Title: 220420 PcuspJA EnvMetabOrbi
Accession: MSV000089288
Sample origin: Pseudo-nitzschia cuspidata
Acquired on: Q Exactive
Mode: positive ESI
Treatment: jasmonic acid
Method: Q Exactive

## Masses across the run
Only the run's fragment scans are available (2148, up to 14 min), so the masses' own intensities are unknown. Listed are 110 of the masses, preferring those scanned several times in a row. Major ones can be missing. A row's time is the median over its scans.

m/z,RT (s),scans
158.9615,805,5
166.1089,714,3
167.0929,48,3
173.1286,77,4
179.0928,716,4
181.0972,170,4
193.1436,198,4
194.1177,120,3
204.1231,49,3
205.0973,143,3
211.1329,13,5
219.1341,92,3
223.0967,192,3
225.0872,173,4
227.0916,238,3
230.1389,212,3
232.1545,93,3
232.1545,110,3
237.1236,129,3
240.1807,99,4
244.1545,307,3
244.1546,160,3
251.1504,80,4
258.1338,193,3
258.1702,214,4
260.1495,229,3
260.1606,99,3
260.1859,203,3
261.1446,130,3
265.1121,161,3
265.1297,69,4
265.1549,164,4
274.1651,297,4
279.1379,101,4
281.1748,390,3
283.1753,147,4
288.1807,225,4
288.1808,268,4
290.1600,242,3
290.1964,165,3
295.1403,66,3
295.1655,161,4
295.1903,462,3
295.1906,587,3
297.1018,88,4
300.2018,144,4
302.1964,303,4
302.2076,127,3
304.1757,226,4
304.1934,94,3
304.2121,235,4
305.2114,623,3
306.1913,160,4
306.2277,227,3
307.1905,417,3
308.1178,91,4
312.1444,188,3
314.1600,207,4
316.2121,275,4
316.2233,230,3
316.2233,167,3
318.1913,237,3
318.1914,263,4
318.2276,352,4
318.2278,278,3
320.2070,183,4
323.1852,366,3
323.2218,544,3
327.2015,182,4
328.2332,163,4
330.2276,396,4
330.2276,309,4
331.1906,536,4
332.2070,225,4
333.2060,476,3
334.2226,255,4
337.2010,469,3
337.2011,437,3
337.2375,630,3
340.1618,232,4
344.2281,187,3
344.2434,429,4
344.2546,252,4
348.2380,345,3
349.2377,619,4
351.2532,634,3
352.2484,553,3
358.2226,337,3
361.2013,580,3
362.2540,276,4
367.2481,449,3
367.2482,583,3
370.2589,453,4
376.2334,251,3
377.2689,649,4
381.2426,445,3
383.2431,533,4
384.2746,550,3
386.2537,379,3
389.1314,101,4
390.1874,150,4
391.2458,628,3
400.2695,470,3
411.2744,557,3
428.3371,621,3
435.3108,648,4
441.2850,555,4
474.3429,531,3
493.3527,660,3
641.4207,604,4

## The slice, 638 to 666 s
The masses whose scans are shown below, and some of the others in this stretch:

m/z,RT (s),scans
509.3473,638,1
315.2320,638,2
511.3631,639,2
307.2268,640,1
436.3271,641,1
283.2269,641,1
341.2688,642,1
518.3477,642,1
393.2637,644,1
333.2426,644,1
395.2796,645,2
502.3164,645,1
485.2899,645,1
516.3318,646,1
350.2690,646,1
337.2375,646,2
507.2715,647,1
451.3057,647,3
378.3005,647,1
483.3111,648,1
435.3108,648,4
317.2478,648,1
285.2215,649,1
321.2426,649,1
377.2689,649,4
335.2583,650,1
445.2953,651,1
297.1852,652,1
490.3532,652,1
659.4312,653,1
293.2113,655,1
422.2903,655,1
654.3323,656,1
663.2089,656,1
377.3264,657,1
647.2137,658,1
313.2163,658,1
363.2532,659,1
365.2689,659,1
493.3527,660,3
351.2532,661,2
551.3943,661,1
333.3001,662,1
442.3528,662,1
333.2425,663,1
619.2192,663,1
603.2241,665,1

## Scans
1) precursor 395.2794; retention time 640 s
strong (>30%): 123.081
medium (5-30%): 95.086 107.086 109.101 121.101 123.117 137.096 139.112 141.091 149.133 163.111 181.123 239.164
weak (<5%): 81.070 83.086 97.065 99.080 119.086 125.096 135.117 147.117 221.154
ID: The ion is C23H39O5+.
Assigned peaks: 81.070 C6H9+; 95.086 C7H11+; 107.086 C8H11+; 109.101 C8H13+; 123.117 C9H15+; 125.096 C8H13O+; 135.117 C10H15+; 139.112 C9H15O+; 141.091 C8H13O2+; 147.117 C11H15+; 149.133 C11H17+; 163.111 C11H15O+; 181.123 C11H17O2+; 221.154 C14H21O2+; 239.164 C14H23O3+

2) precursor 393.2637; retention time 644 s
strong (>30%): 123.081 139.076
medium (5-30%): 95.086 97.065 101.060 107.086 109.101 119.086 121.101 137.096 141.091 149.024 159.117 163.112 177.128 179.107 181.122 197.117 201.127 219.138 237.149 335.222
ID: Formula only (level 4): ion C23H37O5+; adduct uncertain.
Assigned peaks: 95.086 C7H11+; 97.065 C6H9O+; 101.060 C5H9O2+; 107.086 C8H11+; 109.101 C8H13+; 119.086 C9H11+; 139.076 C8H11O2+; 141.091 C8H13O2+; 149.024 C8H5O3+; 159.117 C12H15+; 163.112 C11H15O+; 177.128 C12H17O+; 179.107 C11H15O2+; 181.122 C11H17O2+; 197.117 C11H17O3+; 201.127 C14H17O+; 219.138 C14H19O2+; 237.149 C14H21O3+; 335.222 C20H31O4+ (C3H6O lost)

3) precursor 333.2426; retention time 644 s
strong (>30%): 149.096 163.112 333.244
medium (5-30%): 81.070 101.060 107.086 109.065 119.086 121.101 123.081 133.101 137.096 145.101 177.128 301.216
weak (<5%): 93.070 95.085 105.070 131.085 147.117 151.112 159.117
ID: Ion C21H33O3+, likely [M+H]+ of C21H32O3; structure open.
Assigned peaks: 81.070 C6H9+; 93.070 C7H9+; 95.085 C7H11+; 101.060 C5H9O2+; 105.070 C8H9+; 107.086 C8H11+; 109.065 C7H9O+; 119.086 C9H11+; 131.085 C10H11+; 145.101 C11H13+; 147.117 C11H15+; 149.096 C10H13O+; 151.112 C10H15O+; 159.117 C12H15+; 163.112 C11H15O+; 177.128 C12H17O+; 301.216 C20H29O2+ (CH4O lost); 333.244 precursor

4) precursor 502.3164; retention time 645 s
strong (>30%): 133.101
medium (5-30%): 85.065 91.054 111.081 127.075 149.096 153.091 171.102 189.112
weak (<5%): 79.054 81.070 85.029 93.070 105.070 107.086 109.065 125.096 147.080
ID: Level 3: C29H40O6 | [M+NH4]+ | CCCc1ccc(C2OC(C(O)CO)C3OC(c4ccc(CCC)cc4)OC(CCC)C3O2)cc1 or isomer.
Assigned peaks: 79.054 C6H7+; 85.065 C5H9O+; 91.054 C7H7+; 105.070 C8H9+; 109.065 C7H9O+; 147.080 C10H11O+; 149.096 C10H13O+; 153.091 C9H13O2+; 171.102 C9H15O3+; 189.112 C9H17O4+

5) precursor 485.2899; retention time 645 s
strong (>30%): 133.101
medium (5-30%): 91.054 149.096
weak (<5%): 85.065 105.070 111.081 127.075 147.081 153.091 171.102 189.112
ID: Comes out with scan 4, and the two masses fit one molecule, C29H40O6, as [M+NH4]+ there and [M+H]+ here. [M+H]+ of C29H40O6; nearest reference C(C)Cc1ccc(C2OC(CCC)C3OC(c4ccc(CCC)cc4)OC(C(O)CO)C3O2)cc1, or a close isomer.
Assigned peaks: 91.054 C7H7+; 105.070 C8H9+; 111.081 C7H11O+; 147.081 C10H11O+; 149.096 C10H13O+; 153.091 C9H13O2+

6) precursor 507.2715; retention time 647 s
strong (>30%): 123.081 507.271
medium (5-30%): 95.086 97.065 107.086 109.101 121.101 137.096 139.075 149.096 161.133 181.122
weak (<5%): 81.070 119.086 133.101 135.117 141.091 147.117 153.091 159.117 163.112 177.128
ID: Comes out with scan 4, and the two masses fit one molecule, C29H40O6, as [M+NH4]+ there and [M+Na]+ here. [M+Na]+ of C29H40O6, probably CCCc1ccc(C2OC(C(O)CO)C3OC(c4ccc(CCC)cc4)OC(CCC)C3O2)cc1. Likely class: Benzene and substituted derivatives. Another ion of the same compound would help confirm this.
Assigned peaks: 95.086 C7H11+; 97.065 C6H9O+; 107.086 C8H11+; 109.101 C8H13+; 119.086 C9H11+ (piece *c1ccc(CCC)cc1); 139.075 C8H11O2+; 141.091 C8H13O2+; 147.117 C11H15+; 149.096 C10H13O+; 159.117 C12H15+; 161.133 C12H17+; 177.128 C12H17O+; 181.122 C11H17O2+; 507.271 precursor

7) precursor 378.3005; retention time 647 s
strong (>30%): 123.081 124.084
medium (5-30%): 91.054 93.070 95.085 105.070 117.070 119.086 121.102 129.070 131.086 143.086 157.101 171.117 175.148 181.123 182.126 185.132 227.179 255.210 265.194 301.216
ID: The ion is C23H40NO3+.
Assigned peaks: 91.054 C7H7+; 93.070 C7H9+; 95.085 C7H11+; 105.070 C8H9+; 117.070 C9H9+; 119.086 C9H11+; 129.070 C10H9+; 131.086 C10H11+; 143.086 C11H11+; 157.101 C12H13+; 171.117 C13H15+; 175.148 C13H19+; 181.123 C11H17O2+; 185.132 C14H17+; 301.216 C20H29O2+

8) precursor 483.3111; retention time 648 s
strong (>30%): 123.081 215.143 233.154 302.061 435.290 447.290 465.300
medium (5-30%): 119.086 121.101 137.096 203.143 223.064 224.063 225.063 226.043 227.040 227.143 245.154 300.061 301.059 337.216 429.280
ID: Formula only (level 4): ion C30H43O5+; adduct uncertain.
Assigned peaks: 119.086 C9H11+; 203.143 C14H19O+; 215.143 C15H19O+; 227.143 C16H19O+; 233.154 C15H21O2+; 245.154 C16H21O2+; 337.216 C23H29O2+; 429.280 C30H37O2+ (3 H2O lost); 435.290 C29H39O3+ (CH4O2 lost); 447.290 C30H39O3+ (2 H2O lost); 465.300 C30H41O4+ (H2O lost)

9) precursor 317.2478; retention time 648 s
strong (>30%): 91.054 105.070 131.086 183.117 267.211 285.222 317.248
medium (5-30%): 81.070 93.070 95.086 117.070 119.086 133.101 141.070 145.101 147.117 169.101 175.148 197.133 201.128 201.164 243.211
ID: Ion C21H33O2+, likely [M+H]+ of C21H32O2; structure open.
Assigned peaks: 81.070 C6H9+; 91.054 C7H7+; 93.070 C7H9+; 95.086 C7H11+; 105.070 C8H9+; 117.070 C9H9+; 119.086 C9H11+; 131.086 C10H11+; 141.070 C11H9+; 145.101 C11H13+; 147.117 C11H15+; 169.101 C13H13+; 175.148 C13H19+; 201.128 C14H17O+; 201.164 C15H21+; 243.211 C18H27+ (C3H6O2 lost); 267.211 C20H27+; 285.222 C20H29O+ (CH4O lost); 317.248 precursor

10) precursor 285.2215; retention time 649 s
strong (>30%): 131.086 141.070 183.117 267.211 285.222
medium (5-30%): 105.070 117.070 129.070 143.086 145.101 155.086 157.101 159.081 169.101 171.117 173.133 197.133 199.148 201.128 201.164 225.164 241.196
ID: The ion is C20H29O+.
Assigned peaks: 105.070 C8H9+; 117.070 C9H9+; 129.070 C10H9+; 131.086 C10H11+; 141.070 C11H9+; 143.086 C11H11+; 145.101 C11H13+; 155.086 C12H11+; 157.101 C12H13+; 159.081 C11H11O+; 169.101 C13H13+; 171.117 C13H15+; 173.133 C13H17+; 183.117 C14H15+; 197.133 C15H17+ (C5H12O lost); 199.148 C15H19+ (C5H10O lost); 201.128 C14H17O+ (C6H12 lost); 201.164 C15H21+ (C5H8O lost); 225.164 C17H21+ (C3H8O lost); 241.196 C18H25+ (C2H4O lost); 267.211 C20H27+ (H2O lost); 285.222 precursor

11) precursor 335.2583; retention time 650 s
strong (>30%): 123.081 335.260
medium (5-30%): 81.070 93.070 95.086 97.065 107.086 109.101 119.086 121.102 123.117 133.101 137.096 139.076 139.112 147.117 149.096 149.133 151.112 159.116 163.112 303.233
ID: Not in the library, but it fragments like FA 18:3 methyl ester offset by +42.0106 = +C2H2O. (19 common, 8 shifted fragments) So [M+H]+ of C21H34O3. Treat the relationship as a lead only.
Assigned peaks: 81.070 C6H9+; 93.070 C7H9+; 95.086 C7H11+; 97.065 C6H9O+; 107.086 C8H11+; 109.101 C8H13+; 119.086 C9H11+; 123.117 C9H15+; 139.076 C8H11O2+; 139.112 C9H15O+; 147.117 C11H15+; 149.096 C10H13O+; 149.133 C11H17+; 151.112 C10H15O+; 159.116 C12H15+; 163.112 C11H15O+; 303.233 C20H31O2+ (CH4O lost); 335.260 precursor

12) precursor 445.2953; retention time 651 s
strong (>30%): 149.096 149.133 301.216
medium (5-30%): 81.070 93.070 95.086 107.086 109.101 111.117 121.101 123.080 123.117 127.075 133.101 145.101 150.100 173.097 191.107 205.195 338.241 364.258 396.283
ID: Ion C27H41O5+, likely [M+H]+ of C27H40O5; structure open. Likely class: Prenol lipids.
Assigned peaks: 81.070 C6H9+; 93.070 C7H9+; 95.086 C7H11+; 107.086 C8H11+; 109.101 C8H13+; 111.117 C8H15+; 123.117 C9H15+; 127.075 C7H11O2+; 145.101 C11H13+; 149.096 C10H13O+; 149.133 C11H17+; 173.097 C12H13O+; 191.107 C12H15O2+; 205.195 C15H25+; 301.216 C20H29O2+
Candidates for C27H40O5 [M+H]+, with the chance of each: CC(C)CC=CC(C)C1CCC2C(=CC(=O)OC3(C)CCC(O)CC3=O)C(=O)CCC21C: 38%; other: 62%

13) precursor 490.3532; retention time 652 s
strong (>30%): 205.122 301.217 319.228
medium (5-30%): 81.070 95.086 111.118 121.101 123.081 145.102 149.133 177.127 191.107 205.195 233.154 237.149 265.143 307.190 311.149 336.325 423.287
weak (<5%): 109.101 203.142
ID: Ion formula probably C29H48NO5+.
Assigned peaks: 81.070 C6H9+; 95.086 C7H11+; 109.101 C8H13+; 111.118 C8H15+; 145.102 C11H13+; 149.133 C11H17+; 177.127 C12H17O+; 191.107 C12H15O2+; 205.122 C13H17O2+; 205.195 C15H25+; 233.154 C15H21O2+; 237.149 C14H21O3+; 265.143 C15H21O4+; 301.217 C20H29O2+

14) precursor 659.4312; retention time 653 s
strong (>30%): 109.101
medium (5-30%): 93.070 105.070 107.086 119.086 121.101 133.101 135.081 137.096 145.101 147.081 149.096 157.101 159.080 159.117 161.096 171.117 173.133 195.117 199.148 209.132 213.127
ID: [M+H]+ of Fucoxanthin (C42H58O6); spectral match. CC(=O)OC1CC(C)(C)C(=C=CC(C)=CC=CC(C)=CC=CC=C(C)C=CC=C(C)C(=O)CC23OC2(C)CC(O)CC3(C)C)C(C)(O)C1 Regioisomers cannot be ruled out by MS2.
Assigned peaks: 93.070 C7H9+; 105.070 C8H9+; 107.086 C8H11+; 109.101 C8H13+; 119.086 C9H11+; 135.081 C9H11O+; 145.101 C11H13+; 147.081 C10H11O+; 149.096 C10H13O+; 157.101 C12H13+; 159.080 C11H11O+; 159.117 C12H15+; 161.096 C11H13O+; 171.117 C13H15+; 173.133 C13H17+; 195.117 C15H15+; 199.148 C15H19+; 209.132 C16H17+; 213.127 C15H17O+

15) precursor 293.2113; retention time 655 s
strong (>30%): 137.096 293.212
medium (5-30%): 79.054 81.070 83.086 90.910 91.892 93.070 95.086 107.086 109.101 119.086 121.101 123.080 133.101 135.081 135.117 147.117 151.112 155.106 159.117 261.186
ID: The ion is C18H29O3+.
Assigned peaks: 79.054 C6H7+; 81.070 C6H9+; 83.086 C6H11+; 93.070 C7H9+; 95.086 C7H11+; 107.086 C8H11+; 109.101 C8H13+; 119.086 C9H11+; 135.081 C9H11O+; 135.117 C10H15+; 147.117 C11H15+; 151.112 C10H15O+; 155.106 C9H15O2+; 159.117 C12H15+; 261.186 C17H25O2+ (CH4O lost); 293.212 precursor

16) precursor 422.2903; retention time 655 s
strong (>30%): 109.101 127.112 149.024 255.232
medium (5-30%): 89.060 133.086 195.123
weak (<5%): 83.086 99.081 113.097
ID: The ion is C24H40NO5+.
Assigned peaks: 109.101 C8H13+; 127.112 C8H15O+; 149.024 C8H5O3+; 195.123 C8H19O5+; 255.232 C16H31O2+

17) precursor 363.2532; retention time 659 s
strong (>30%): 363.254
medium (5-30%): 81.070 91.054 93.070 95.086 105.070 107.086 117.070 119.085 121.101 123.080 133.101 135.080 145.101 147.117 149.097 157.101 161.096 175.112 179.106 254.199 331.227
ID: The ion is C22H35O4+.
Assigned peaks: 81.070 C6H9+; 91.054 C7H7+; 93.070 C7H9+; 95.086 C7H11+; 105.070 C8H9+; 107.086 C8H11+; 117.070 C9H9+; 119.085 C9H11+; 135.080 C9H11O+; 145.101 C11H13+; 147.117 C11H15+; 149.097 C10H13O+; 157.101 C12H13+; 161.096 C11H13O+; 175.112 C12H15O+; 179.106 C11H15O2+; 331.227 C21H31O3+ (CH4O lost); 363.254 precursor

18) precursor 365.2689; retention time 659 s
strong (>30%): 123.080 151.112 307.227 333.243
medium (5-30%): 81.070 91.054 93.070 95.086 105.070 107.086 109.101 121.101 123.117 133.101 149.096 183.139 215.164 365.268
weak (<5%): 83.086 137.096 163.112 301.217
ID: The ion is C22H37O4+.
Assigned peaks: 81.070 C6H9+; 91.054 C7H7+; 93.070 C7H9+; 95.086 C7H11+; 105.070 C8H9+; 107.086 C8H11+; 109.101 C8H13+; 123.117 C9H15+; 149.096 C10H13O+; 151.112 C10H15O+; 163.112 C11H15O+; 183.139 C11H19O2+; 215.164 C12H23O3+; 301.217 C20H29O2+; 307.227 C19H31O3+ (C3H6O lost); 333.243 C21H33O3+ (CH4O lost); 365.268 precursor

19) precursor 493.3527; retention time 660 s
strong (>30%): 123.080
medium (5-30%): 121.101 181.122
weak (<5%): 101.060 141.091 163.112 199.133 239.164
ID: Ion formula probably C29H49O6+.
Assigned peaks: 141.091 C8H13O2+; 181.122 C11H17O2+

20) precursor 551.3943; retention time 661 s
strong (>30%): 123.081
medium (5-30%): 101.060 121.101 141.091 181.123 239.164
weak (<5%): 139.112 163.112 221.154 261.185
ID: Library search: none. Candidate ion formulas, none certain: C32H55O7+, score 0.88. If C32H55O7+: peaks explained: 239.164 C14H23O3+, 181.123 C11H17O2+, 141.091 C8H13O2+, 101.060 C5H9O2+.

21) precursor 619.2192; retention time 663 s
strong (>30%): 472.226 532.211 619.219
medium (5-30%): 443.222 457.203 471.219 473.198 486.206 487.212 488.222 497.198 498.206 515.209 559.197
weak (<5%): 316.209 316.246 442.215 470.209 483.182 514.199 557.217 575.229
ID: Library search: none. Candidate ion formulas, none certain: C35H31N4O7+, score 0.10. Neutral losses: C2H4O2 to 559.197.

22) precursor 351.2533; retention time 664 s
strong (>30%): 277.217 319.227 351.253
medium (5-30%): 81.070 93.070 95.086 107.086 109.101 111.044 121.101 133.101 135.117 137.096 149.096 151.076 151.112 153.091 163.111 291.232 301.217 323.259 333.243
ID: The ion is C21H35O4+.
Assigned peaks: 81.070 C6H9+; 93.070 C7H9+; 95.086 C7H11+; 107.086 C8H11+; 109.101 C8H13+; 111.044 C6H7O2+; 135.117 C10H15+; 149.096 C10H13O+; 151.076 C9H11O2+; 151.112 C10H15O+; 153.091 C9H13O2+; 163.111 C11H15O+; 277.217 C18H29O2+ (C3H6O2 lost); 291.232 C19H31O2+ (C2H4O2 lost); 301.217 C20H29O2+; 319.227 C20H31O3+ (CH4O lost); 323.259 C20H35O3+ (CO lost); 333.243 C21H33O3+ (H2O lost); 351.253 precursor

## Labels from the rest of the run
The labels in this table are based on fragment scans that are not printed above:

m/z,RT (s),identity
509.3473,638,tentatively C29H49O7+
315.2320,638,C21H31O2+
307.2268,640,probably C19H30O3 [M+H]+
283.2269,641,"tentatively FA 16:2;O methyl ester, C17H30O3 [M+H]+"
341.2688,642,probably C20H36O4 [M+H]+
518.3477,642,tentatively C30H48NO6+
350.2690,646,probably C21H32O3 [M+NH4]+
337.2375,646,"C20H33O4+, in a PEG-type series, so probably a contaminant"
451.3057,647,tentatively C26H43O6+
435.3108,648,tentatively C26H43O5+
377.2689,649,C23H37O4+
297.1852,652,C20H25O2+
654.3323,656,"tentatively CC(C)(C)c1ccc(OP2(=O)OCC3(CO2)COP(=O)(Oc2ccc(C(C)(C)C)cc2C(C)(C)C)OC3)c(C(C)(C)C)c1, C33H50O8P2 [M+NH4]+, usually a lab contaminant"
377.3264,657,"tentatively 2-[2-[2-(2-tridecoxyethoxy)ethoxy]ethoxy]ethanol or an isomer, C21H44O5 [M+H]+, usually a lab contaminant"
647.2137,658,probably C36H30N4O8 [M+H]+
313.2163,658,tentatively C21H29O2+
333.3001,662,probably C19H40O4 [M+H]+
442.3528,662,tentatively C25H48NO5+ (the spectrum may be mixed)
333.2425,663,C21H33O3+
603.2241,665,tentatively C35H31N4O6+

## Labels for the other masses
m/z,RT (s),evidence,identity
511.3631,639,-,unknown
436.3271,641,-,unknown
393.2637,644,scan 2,C23H37O5+
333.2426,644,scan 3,probably C21H32O3 [M+H]+
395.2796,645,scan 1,C23H39O5+
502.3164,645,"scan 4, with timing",probably [M+NH4]+ of the molecule that gives 507.2715 (C29H40O6)
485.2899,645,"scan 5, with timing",probably [M+H]+ of the molecule that gives 507.2715 (C29H40O6)
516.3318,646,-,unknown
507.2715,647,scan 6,"likely CCCc1ccc(C2OC(C(O)CO)C3OC(c4ccc(CCC)cc4)OC(CCC)C3O2)cc1, C29H40O6 [M+Na]+"
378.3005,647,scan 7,C23H40NO3+
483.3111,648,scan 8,C30H43O5+
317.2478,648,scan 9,probably C21H32O2 [M+H]+
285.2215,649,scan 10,C20H29O+
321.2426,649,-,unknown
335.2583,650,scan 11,probably C21H34O3 [M+H]+
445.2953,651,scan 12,probably C27H40O5 [M+H]+
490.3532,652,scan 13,tentatively C29H48NO5+
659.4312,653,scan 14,"putatively Fucoxanthin, C42H58O6 [M+H]+"
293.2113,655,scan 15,"C18H29O3+, in a PEG-type series, so probably a contaminant"
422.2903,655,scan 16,C24H40NO5+
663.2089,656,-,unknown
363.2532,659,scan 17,C22H35O4+
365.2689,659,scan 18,C22H37O4+
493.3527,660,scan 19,tentatively C29H49O6+
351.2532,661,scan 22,C21H35O4+
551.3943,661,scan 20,unknown
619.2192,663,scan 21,unknown

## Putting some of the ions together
- At 647 s, 3 masses probably come from one molecule, likely CCCc1ccc(C2OC(C(O)CO)C3OC(c4ccc(CCC)cc4)OC(CCC)C3O2)cc1 (C29H40O6): 507.2715 [M+Na]+, 485.2899 [M+H]+ and 502.3164 [M+NH4]+.